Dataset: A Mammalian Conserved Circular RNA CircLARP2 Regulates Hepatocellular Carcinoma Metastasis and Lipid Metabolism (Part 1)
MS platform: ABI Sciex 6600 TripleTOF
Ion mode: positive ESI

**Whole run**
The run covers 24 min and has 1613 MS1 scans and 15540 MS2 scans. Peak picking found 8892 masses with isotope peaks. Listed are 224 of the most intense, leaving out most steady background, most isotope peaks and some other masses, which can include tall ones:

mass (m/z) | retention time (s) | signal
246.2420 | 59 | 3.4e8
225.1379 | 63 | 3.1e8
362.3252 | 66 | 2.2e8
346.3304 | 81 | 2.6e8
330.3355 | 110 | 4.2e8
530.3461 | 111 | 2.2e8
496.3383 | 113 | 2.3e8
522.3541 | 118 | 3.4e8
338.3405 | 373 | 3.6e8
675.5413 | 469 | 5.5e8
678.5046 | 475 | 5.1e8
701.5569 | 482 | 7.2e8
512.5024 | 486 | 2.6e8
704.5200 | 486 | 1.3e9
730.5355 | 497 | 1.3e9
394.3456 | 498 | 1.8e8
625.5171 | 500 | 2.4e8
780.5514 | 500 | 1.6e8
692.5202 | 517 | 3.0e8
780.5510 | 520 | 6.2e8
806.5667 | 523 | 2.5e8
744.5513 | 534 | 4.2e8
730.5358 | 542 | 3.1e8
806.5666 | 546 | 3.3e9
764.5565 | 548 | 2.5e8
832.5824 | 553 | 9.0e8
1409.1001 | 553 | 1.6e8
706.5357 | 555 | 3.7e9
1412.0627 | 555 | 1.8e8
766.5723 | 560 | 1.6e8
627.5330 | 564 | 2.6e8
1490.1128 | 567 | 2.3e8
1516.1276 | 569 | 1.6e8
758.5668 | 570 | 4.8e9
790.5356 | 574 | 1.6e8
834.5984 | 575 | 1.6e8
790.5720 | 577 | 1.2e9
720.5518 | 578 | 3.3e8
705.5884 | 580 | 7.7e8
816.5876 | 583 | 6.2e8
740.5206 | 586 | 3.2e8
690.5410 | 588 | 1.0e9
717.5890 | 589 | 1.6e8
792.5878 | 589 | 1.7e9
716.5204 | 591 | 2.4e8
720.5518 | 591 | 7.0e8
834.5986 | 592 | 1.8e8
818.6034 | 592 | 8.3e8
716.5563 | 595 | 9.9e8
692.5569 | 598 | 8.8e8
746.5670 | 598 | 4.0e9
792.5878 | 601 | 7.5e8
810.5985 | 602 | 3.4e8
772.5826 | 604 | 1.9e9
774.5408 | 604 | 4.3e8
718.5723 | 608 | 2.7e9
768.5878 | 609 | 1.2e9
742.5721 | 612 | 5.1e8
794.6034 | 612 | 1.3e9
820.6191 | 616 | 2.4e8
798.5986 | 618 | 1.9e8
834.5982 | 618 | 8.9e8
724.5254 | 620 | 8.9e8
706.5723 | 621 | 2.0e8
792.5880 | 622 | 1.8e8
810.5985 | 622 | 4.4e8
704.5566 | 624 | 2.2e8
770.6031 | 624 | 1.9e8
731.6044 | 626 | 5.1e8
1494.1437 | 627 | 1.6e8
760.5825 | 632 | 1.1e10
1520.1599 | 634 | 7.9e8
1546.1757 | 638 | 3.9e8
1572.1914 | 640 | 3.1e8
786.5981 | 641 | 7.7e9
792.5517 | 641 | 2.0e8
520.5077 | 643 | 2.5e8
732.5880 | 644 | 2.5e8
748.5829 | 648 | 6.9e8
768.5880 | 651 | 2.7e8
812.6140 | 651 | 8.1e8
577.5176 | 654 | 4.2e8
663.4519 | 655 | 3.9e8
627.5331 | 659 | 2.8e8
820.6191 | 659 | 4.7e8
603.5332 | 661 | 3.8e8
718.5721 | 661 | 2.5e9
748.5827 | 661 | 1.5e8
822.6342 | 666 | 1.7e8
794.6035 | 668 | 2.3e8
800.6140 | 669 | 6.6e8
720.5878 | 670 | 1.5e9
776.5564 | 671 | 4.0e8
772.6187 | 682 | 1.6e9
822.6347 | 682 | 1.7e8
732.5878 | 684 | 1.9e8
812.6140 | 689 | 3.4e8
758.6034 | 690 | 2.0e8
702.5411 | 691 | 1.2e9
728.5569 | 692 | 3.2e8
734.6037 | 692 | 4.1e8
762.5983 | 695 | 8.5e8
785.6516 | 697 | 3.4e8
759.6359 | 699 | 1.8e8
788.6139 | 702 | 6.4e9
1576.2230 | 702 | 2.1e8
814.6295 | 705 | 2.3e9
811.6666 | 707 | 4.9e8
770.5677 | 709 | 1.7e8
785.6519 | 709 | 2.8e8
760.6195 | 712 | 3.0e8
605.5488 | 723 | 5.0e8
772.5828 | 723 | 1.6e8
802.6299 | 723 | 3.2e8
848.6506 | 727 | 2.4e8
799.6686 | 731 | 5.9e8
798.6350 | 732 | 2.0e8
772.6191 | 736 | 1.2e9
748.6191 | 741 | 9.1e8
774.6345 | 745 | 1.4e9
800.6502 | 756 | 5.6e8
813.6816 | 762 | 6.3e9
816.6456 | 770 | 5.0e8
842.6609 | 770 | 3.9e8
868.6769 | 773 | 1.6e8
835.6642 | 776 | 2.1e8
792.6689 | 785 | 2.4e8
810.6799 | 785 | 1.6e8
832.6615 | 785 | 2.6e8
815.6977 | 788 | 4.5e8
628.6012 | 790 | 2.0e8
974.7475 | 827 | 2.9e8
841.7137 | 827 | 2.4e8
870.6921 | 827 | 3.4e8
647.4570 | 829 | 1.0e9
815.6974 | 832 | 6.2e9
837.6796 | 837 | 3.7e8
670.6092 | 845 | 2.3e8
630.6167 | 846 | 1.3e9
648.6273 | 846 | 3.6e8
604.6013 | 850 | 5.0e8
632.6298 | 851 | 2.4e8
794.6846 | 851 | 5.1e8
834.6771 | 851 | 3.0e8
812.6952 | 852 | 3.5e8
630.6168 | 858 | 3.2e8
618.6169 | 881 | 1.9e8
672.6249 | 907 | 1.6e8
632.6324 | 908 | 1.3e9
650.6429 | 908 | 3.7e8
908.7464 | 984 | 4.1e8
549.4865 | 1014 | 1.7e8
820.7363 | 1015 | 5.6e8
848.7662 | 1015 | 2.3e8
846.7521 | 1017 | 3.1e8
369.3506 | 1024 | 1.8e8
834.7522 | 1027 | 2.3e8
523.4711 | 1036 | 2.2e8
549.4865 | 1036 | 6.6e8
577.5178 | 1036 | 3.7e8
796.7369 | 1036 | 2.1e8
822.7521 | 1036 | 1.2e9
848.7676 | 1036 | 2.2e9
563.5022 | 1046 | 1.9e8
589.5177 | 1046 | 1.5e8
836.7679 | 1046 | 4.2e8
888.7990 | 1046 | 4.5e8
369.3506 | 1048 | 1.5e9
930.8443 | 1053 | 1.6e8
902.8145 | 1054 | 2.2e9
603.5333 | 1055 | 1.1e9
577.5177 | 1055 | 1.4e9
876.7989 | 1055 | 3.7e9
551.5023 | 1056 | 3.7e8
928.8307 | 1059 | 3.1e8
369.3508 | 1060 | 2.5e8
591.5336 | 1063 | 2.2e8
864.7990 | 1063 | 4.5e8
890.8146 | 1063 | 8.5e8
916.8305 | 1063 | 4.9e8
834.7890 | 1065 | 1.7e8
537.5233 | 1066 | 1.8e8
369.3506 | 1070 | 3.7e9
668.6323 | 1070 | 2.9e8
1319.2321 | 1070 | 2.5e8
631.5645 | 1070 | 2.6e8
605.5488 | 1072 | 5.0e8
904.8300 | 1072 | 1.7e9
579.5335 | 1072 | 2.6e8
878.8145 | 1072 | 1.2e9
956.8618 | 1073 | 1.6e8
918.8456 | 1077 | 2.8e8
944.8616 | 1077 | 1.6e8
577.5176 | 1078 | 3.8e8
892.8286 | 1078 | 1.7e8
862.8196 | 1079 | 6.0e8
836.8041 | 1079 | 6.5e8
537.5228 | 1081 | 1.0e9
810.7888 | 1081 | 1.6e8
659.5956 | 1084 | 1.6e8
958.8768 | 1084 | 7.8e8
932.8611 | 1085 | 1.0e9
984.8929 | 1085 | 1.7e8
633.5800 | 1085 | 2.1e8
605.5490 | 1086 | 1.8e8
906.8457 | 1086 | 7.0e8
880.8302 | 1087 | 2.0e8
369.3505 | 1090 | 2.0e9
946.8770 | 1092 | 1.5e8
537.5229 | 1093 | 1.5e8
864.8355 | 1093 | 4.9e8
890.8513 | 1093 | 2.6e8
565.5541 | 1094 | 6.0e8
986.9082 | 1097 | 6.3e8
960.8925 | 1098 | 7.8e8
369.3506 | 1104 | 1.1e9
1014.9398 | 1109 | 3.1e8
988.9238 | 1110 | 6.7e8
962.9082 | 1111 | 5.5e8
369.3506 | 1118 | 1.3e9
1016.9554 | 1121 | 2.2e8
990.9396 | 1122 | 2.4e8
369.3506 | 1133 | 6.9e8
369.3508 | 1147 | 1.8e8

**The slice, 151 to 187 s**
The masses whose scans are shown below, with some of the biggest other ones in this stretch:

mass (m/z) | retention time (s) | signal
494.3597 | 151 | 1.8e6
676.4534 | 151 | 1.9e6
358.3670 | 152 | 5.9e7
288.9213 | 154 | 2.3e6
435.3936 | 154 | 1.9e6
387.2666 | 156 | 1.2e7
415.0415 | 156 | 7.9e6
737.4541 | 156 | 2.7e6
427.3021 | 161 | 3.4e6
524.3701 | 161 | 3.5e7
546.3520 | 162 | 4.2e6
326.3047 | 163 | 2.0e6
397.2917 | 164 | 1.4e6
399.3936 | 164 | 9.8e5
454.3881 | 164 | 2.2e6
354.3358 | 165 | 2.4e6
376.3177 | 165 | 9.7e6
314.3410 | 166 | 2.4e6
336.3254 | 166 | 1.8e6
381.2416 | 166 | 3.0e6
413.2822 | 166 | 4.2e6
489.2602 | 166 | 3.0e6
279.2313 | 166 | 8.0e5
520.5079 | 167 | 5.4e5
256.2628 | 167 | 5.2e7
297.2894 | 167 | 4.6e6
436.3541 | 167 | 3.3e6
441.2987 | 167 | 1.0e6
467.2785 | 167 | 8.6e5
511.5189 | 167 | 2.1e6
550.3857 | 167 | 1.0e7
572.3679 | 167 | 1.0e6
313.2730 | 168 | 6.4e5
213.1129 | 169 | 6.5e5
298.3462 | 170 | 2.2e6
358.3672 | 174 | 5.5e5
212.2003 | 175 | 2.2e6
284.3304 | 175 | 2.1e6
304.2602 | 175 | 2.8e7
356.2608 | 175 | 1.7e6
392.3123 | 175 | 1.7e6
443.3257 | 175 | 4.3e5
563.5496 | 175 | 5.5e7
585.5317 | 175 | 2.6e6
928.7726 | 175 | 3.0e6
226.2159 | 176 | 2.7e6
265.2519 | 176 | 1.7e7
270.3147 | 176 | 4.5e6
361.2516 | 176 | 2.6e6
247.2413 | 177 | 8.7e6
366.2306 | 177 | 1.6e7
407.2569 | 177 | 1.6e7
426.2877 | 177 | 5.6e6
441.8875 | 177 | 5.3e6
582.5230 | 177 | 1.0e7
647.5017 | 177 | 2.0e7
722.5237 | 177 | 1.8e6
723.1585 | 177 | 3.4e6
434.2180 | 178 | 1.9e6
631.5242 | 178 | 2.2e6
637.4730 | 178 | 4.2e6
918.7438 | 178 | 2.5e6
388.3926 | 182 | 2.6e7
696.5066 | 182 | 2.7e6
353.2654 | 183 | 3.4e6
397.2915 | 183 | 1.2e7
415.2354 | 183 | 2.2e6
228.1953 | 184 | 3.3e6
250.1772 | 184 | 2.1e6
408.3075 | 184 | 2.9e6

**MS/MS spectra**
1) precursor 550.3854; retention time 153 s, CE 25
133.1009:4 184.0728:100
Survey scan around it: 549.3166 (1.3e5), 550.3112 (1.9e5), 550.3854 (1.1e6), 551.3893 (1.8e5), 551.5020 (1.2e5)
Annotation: [M+H]+ of LPC 20:1, C28H56NO7P.
Annotated peaks: 184.0728 C5H15NO4P+

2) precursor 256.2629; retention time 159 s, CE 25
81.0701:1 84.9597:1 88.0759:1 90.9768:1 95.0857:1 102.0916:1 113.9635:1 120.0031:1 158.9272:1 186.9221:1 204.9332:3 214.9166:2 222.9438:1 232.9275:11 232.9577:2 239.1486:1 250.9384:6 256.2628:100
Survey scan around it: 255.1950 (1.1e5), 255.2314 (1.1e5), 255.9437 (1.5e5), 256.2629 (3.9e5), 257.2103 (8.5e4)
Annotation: Composition C16H34NO+; not identified further. A better scan would help confirm this.

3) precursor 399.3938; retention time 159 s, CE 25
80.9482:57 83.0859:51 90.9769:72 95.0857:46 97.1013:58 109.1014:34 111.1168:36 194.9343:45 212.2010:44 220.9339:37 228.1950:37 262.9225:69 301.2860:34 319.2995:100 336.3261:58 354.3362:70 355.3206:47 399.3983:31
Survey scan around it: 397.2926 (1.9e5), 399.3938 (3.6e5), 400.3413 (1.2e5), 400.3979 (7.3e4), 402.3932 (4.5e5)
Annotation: Ion formula probably C24H51N2O2+. This ion alone may not settle the call.
Annotated peaks: 83.0859 C6H11+ | 95.0857 C7H11+ | 97.1013 C7H13+ | 109.1014 C8H13+ | 111.1168 C8H15+ | 212.2010 C13H26NO+ | 228.1950 C13H26NO2+ | 301.2860 C17H37N2O2+ (C7H14 lost) | 336.3261 C22H42NO+ | 354.3362 C22H44NO2+ (C2H7N lost) | 399.3983 C24H51N2O2+ (precursor)

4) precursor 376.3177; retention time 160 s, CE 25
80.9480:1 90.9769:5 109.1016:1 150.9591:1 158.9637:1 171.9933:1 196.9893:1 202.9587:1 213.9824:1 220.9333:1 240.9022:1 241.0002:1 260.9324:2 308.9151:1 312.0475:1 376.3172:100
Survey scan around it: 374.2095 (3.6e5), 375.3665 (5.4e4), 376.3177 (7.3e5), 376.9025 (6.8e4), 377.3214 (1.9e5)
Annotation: Composition C22H43NNaO2+; not identified further. This ion alone may not settle the call.

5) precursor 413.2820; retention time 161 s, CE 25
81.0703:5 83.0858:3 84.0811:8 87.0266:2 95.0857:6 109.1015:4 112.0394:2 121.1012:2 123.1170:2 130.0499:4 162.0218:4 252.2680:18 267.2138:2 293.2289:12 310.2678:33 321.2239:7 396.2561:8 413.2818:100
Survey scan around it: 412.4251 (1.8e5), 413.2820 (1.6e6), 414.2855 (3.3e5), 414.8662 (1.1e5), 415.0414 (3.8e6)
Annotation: Mass differences fit NH3 to 396.2561. Small ions: 130.0499 C5H8NO3+, 123.1170 C9H15+, 121.1012 C9H13+, 112.0394 C5H6NO2+, 109.1015 C8H13+, 95.0857 C7H11+, 84.0811 C5H10N+, 83.0858 C6H11+, 81.0703 C6H9+.

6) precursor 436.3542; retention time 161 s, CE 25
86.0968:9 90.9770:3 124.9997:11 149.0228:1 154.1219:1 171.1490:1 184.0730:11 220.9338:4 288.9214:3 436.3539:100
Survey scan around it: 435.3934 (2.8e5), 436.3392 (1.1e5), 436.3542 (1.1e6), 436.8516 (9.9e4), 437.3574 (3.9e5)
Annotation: [M+H]+ of C23H50NO4P; probably 2-[hydroxy(octadecoxy)phosphoryl]oxyethyl-trimethylazanium, CCCCCCCCCCCCCCCCCCOP(=O)([O-])OCC[N+](C)(C)C or a near isomer.
Annotated peaks: 86.0968 C5H12N+ | 124.9997 C2H6O4P+ | 154.1219 C9H16NO+ | 184.0730 C5H15NO4P+ | 436.3539 C23H51NO4P+ (precursor)

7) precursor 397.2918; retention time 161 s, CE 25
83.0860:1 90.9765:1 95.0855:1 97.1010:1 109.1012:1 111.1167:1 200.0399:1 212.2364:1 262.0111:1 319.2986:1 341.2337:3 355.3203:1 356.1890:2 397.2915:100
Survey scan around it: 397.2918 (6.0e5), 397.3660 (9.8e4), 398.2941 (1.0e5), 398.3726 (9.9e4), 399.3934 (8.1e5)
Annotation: Small ions: 111.1167 C8H15+, 109.1012 C8H13+, 97.1010 C7H13+, 95.0855 C7H11+, 83.0860 C6H11+.

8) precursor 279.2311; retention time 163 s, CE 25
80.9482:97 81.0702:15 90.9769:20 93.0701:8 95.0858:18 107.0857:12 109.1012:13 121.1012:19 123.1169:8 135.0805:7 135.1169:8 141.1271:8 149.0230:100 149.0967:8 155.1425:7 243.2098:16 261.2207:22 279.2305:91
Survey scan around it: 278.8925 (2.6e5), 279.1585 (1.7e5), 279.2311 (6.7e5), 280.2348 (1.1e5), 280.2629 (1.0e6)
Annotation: Composition C18H31O2+; not identified further.

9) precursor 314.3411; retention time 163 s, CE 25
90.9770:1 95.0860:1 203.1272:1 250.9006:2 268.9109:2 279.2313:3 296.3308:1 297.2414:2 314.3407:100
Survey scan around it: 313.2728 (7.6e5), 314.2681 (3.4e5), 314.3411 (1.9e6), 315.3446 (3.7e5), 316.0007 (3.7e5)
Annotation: Mass differences fit H2O to 296.3308. Small ions: 95.0860 C7H11+.

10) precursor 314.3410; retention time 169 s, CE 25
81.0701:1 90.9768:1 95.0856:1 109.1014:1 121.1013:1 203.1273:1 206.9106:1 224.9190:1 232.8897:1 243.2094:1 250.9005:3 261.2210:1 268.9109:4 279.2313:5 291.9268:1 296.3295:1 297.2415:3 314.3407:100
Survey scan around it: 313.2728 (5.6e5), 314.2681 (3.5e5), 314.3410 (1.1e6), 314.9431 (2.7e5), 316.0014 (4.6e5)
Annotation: Small ions: 109.1014 C8H13+, 95.0856 C7H11+, 81.0701 C6H9+.

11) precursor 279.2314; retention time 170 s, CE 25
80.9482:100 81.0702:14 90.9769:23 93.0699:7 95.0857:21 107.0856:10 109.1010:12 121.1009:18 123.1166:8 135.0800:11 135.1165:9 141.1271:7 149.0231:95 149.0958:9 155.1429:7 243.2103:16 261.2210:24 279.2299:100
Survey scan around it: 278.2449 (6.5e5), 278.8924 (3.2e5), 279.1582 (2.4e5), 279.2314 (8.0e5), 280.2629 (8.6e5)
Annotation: Small ions: 155.1429 C10H19O+, 149.0958 C10H13O+, 141.1271 C9H17O+, 135.1165 C10H15+, 135.0800 C9H11O+, 123.1166 C9H15+, 121.1009 C9H13+, 109.1010 C8H13+, 107.0856 C8H11+, 95.0857 C7H11+, 93.0699 C7H9+, 81.0702 C6H9+. The spectrum may be mixed.

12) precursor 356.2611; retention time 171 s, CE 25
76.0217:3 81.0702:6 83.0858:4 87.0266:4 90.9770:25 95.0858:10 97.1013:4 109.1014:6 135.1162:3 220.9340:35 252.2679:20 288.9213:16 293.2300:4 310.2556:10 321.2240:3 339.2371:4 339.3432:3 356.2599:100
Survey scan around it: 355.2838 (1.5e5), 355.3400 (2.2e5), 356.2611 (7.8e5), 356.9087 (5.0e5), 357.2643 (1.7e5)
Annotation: Mass differences fit CH2O2 to 310.2556. Small ions: 109.1014 C8H13+, 97.1013 C7H13+, 95.0858 C7H11+, 83.0858 C6H11+, 81.0702 C6H9+.

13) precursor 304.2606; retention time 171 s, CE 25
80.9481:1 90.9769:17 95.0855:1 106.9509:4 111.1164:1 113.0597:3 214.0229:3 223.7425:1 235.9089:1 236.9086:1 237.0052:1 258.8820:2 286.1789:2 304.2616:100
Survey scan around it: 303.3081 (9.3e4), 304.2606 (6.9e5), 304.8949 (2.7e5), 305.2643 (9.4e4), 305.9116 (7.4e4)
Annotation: Composition C18H35NNaO+; not identified further. This ion alone may not settle the call.

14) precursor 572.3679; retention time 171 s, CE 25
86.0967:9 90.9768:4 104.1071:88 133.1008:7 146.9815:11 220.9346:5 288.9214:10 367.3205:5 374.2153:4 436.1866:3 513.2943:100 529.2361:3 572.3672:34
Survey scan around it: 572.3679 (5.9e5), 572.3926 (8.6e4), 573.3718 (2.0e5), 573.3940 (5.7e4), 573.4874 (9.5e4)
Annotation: This mass peaks at the same time as that of scan 1, and together they fit one molecule, C28H56NO7P, as [M+H]+ there and [M+Na]+ here. That would make the ion C28H56NNaO7P+.
Annotated peaks: 86.0967 C5H12N+ | 104.1071 C5H14NO+ | 133.1008 C10H13+ | 146.9815 C2H5NaO4P+ | 367.3205 C23H43O3+ | 513.2943 C25H47NaO7P+ (C3H9N lost) | 572.3672 C28H56NNaO7P+ (precursor)

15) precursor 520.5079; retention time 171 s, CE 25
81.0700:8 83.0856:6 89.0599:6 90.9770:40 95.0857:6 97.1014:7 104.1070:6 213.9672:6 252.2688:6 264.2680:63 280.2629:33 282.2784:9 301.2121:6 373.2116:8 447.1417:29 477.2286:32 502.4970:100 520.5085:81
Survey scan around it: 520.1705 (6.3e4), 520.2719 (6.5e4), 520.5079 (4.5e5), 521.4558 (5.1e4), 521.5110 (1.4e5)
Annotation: Composition C34H66NO2+; not identified further.
Annotated peaks: 81.0700 C6H9+ | 83.0856 C6H11+ | 95.0857 C7H11+ | 97.1014 C7H13+ | 104.1070 C5H14NO+ | 252.2688 C17H34N+ | 264.2680 C18H34N+ | 280.2629 C18H34NO+ | 282.2784 C18H36NO+ | 502.4970 C34H64NO+ (H2O lost) | 520.5085 C34H66NO2+ (precursor)

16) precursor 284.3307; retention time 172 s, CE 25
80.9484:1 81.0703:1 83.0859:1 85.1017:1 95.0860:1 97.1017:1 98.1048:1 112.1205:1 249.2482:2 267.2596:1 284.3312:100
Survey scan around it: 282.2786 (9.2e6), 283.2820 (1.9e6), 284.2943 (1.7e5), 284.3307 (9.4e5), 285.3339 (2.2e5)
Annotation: Ion formula probably C19H42N+. A better scan would help confirm this.

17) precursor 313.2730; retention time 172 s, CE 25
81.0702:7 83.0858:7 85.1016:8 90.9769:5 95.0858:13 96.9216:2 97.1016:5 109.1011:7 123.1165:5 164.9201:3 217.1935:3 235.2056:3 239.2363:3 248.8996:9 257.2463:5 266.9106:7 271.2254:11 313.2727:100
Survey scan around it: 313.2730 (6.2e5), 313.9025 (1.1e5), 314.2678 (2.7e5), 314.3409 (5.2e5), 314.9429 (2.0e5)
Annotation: Composition C19H37O3+; not identified further. Possibly formed in the source.
Annotated peaks: 81.0702 C6H9+ | 83.0858 C6H11+ | 85.1016 C6H13+ | 95.0858 C7H11+ | 97.1016 C7H13+ | 109.1011 C8H13+ | 123.1165 C9H15+ | 235.2056 C16H27O+ | 239.2363 C16H31O+ (C3H6O2 lost) | 313.2727 C19H37O3+ (precursor)

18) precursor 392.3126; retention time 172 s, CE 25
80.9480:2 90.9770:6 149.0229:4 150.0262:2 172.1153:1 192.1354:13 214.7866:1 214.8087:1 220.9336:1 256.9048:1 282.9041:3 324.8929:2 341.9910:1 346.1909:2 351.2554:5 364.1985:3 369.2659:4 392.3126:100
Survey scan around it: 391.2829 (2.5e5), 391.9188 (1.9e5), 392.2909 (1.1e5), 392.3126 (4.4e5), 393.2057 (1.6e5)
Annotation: Ion formula probably C22H43NNaO3+. This ion alone may not settle the call.

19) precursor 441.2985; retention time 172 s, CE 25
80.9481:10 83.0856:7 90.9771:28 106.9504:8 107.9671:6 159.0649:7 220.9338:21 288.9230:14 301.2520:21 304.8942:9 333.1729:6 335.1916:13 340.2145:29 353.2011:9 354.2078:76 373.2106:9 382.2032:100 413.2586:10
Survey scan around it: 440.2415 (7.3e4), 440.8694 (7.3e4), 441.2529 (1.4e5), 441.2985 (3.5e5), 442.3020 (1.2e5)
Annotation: Small ions: 83.0856 C6H11+.

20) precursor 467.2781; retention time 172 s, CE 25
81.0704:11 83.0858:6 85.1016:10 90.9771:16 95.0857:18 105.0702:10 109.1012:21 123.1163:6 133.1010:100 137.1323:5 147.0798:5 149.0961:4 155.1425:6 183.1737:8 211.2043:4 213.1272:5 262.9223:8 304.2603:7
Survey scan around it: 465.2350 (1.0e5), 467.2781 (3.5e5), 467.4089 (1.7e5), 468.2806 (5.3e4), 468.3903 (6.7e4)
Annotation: Ranked ion formulas (unconfirmed): C29H39O5+ 0.77. The first would be C29H38O5 as [M+H]+. If C29H39O5+: peaks explained: 213.1272 C15H17O+, 183.1737 C12H23O+, 155.1425 C10H19O+, 149.0961 C10H13O+, 147.0798 C10H11O+, 137.1323 C10H17+, 133.1010 C10H13+, 123.1163 C9H15+, 109.1012 C8H13+, 105.0702 C8H9+, 95.0857 C7H11+, 85.1016 C6H13+, 83.0858 C6H11+, 81.0704 C6H9+.

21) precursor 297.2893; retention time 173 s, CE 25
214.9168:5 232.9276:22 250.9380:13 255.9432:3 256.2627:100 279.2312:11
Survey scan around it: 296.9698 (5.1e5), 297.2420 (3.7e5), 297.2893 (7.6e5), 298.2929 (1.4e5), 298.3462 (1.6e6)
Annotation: Ion formula probably C18H37N2O+. The spectrum may be mixed.
Annotated peaks: 256.2627 C16H34NO+ (C2H3N lost)

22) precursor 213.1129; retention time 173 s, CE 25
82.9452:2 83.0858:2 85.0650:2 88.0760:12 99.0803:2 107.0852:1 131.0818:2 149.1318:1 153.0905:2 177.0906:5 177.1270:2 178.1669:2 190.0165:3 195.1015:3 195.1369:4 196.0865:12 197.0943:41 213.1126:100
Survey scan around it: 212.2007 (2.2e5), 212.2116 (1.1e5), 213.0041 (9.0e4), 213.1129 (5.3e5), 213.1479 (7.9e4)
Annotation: Likely formula C12H12N4 ([M+H]+, ion C12H13N4+).
Possible structures for C12H12N4 [M+H]+ (probability): 0.13 carbazole-3,6,9-triamine, Nc1ccc2c(c1)c1cc(N)ccc1n2N | 0.10 carbazole-2,7,9-triamine, Nc1ccc2c3ccc(N)cc3n(N)c2c1 | 0.05 5,10-dihydrophenazine-2,8-diamine, Nc1ccc2c(c1)Nc1cc(N)ccc1N2 | 0.05 biphenylene-2,3,6,7-tetramine, Nc1cc2c(cc1N)-c1cc(N)c(N)cc1-2 | 0.67 something else
Annotated peaks: 196.0865 C12H10N3+ (NH3 lost) | 197.0943 C12H11N3+• | 213.1126 C12H13N4+ (precursor)

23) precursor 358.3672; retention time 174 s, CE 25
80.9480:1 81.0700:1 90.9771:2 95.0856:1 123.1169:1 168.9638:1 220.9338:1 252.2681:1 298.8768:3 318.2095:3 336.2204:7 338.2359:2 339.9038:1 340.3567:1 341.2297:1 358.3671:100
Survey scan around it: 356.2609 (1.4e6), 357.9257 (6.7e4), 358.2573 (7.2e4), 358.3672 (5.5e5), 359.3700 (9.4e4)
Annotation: Mass differences fit H2O to 340.3567. Small ions: 123.1169 C9H15+, 95.0856 C7H11+, 81.0700 C6H9+.

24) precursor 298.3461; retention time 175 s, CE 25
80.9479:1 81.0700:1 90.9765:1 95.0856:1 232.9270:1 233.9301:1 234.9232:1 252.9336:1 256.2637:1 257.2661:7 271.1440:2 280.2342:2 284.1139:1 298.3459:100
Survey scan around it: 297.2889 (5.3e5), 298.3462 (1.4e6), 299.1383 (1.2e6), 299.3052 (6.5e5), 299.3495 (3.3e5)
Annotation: Small ions: 95.0856 C7H11+, 81.0700 C6H9+.

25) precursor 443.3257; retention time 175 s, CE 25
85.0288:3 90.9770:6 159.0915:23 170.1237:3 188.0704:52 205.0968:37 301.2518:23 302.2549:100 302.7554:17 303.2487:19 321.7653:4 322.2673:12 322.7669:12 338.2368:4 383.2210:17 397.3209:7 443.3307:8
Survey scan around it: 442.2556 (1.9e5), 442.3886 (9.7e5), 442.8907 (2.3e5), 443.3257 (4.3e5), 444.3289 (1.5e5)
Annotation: Likely formula C27H42N2O3 ([M+H]+, ion C27H43N2O3+).

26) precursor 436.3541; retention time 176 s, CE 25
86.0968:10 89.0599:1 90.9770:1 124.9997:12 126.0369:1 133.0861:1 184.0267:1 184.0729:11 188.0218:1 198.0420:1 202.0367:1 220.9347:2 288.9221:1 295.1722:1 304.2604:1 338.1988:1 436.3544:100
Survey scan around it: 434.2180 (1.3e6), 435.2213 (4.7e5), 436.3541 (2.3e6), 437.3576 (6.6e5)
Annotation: [M+H]+ of C23H50NO4P; probably 2-[hydroxy(octadecoxy)phosphoryl]oxyethyl-trimethylazanium, CCCCCCCCCCCCCCCCCCOP(=O)([O-])OCC[N+](C)(C)C or a near isomer.
Annotated peaks: 86.0968 C5H12N+ | 124.9997 C2H6O4P+ | 184.0729 C5H15NO4P+ | 436.3544 C23H51NO4P+ (precursor)

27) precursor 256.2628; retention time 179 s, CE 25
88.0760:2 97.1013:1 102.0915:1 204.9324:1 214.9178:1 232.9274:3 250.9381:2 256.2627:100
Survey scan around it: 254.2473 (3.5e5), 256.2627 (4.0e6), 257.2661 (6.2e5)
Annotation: Composition C16H34NO+; not identified further. A better scan would help confirm this.

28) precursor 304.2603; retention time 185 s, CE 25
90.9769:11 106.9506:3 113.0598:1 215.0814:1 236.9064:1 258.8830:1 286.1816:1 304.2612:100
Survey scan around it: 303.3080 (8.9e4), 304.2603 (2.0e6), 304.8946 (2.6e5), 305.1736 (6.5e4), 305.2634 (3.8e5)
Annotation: Composition C18H35NNaO+; not identified further. This ion alone may not settle the call.

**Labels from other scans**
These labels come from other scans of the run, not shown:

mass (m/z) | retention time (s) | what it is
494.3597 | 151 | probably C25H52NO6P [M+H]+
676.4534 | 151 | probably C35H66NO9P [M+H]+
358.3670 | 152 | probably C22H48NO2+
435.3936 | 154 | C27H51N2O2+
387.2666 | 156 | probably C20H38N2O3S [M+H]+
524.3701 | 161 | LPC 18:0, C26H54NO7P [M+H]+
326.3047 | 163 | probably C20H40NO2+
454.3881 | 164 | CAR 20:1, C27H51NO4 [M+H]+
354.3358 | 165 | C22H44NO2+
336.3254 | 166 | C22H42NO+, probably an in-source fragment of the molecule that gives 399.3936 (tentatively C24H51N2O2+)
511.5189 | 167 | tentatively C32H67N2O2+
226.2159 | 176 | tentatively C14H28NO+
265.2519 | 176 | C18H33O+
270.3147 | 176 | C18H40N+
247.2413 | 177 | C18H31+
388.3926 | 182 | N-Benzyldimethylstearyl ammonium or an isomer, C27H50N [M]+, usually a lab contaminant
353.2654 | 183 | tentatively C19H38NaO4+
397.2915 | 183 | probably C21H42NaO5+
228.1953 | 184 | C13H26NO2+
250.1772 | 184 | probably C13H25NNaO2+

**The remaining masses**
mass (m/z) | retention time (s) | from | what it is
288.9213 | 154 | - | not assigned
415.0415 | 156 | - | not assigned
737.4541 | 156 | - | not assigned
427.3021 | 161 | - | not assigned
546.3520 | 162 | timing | probably [M+Na]+ of the molecule that gives 524.3701 (LPC 18:0)
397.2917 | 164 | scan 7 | not assigned
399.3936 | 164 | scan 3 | tentatively C24H51N2O2+
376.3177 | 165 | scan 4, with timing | probably [M+Na]+ of the molecule that gives 354.3358 (C22H43NO2)
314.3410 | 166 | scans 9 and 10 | not assigned
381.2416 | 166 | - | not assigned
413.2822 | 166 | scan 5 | not assigned
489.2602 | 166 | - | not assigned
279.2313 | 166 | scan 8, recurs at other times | probably C18H31O2+ (perhaps background, or a peak's tail)
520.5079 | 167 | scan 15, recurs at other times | C34H66NO2+ (perhaps background, or a peak's tail)
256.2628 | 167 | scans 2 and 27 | probably C16H34NO+
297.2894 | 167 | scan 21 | tentatively C18H37N2O+ (the spectrum may be mixed)
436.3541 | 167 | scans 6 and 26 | likely 2-[hydroxy(octadecoxy)phosphoryl]oxyethyl-trimethylazanium or an isomer, C23H50NO4P [M+H]+, usually a lab contaminant
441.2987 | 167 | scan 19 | not assigned
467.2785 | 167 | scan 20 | not assigned
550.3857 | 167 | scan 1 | LPC 20:1, C28H56NO7P [M+H]+
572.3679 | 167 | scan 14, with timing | probably [M+Na]+ of the molecule that gives 550.3857 (LPC 20:1)
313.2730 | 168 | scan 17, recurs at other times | C19H37O3+ (perhaps background, or a peak's tail)
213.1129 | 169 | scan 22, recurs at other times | probably C12H12N4 [M+H]+ (perhaps background, or a peak's tail)
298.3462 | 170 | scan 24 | not assigned
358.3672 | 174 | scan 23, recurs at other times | not assigned (perhaps background, or a peak's tail)
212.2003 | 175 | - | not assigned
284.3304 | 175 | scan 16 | tentatively C19H42N+
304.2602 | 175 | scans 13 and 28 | probably C18H35NNaO+, which with 563.5496 and 585.5317 fits [M+Na]+ of C18H35NO
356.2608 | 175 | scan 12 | not assigned
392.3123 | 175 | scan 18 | tentatively C22H43NNaO3+
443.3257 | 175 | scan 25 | probably C27H42N2O3 [M+H]+
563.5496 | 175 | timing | probably [2M+H]+ of the molecule that gives 304.2602 (C18H35NO)
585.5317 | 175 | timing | probably [2M+Na]+ of the molecule that gives 304.2602 (C18H35NO)
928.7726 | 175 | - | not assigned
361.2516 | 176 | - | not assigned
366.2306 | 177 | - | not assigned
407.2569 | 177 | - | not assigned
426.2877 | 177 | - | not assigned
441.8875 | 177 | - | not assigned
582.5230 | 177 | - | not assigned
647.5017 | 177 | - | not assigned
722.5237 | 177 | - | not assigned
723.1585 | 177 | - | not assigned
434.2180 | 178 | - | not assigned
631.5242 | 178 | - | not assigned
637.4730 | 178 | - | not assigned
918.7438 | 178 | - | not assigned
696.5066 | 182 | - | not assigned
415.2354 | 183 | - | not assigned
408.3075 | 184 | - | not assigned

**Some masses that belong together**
- At 161 s, 2 masses probably come from one molecule, LPC 18:0 (C26H54NO7P): 524.3701 [M+H]+ and 546.3520 [M+Na]+.
- At 165 s, 2 masses probably come from one molecule, C22H43NO2: 354.3358 [M+H]+ and 376.3177 [M+Na]+.
- At 167 s, 2 masses probably come from one molecule, LPC 20:1 (C28H56NO7P): 550.3857 [M+H]+ and 572.3679 [M+Na]+.
- At 175 s, 3 masses probably come from one molecule, C18H35NO: 304.2602 [M+Na]+, 563.5496 [2M+H]+ and 585.5317 [2M+Na]+.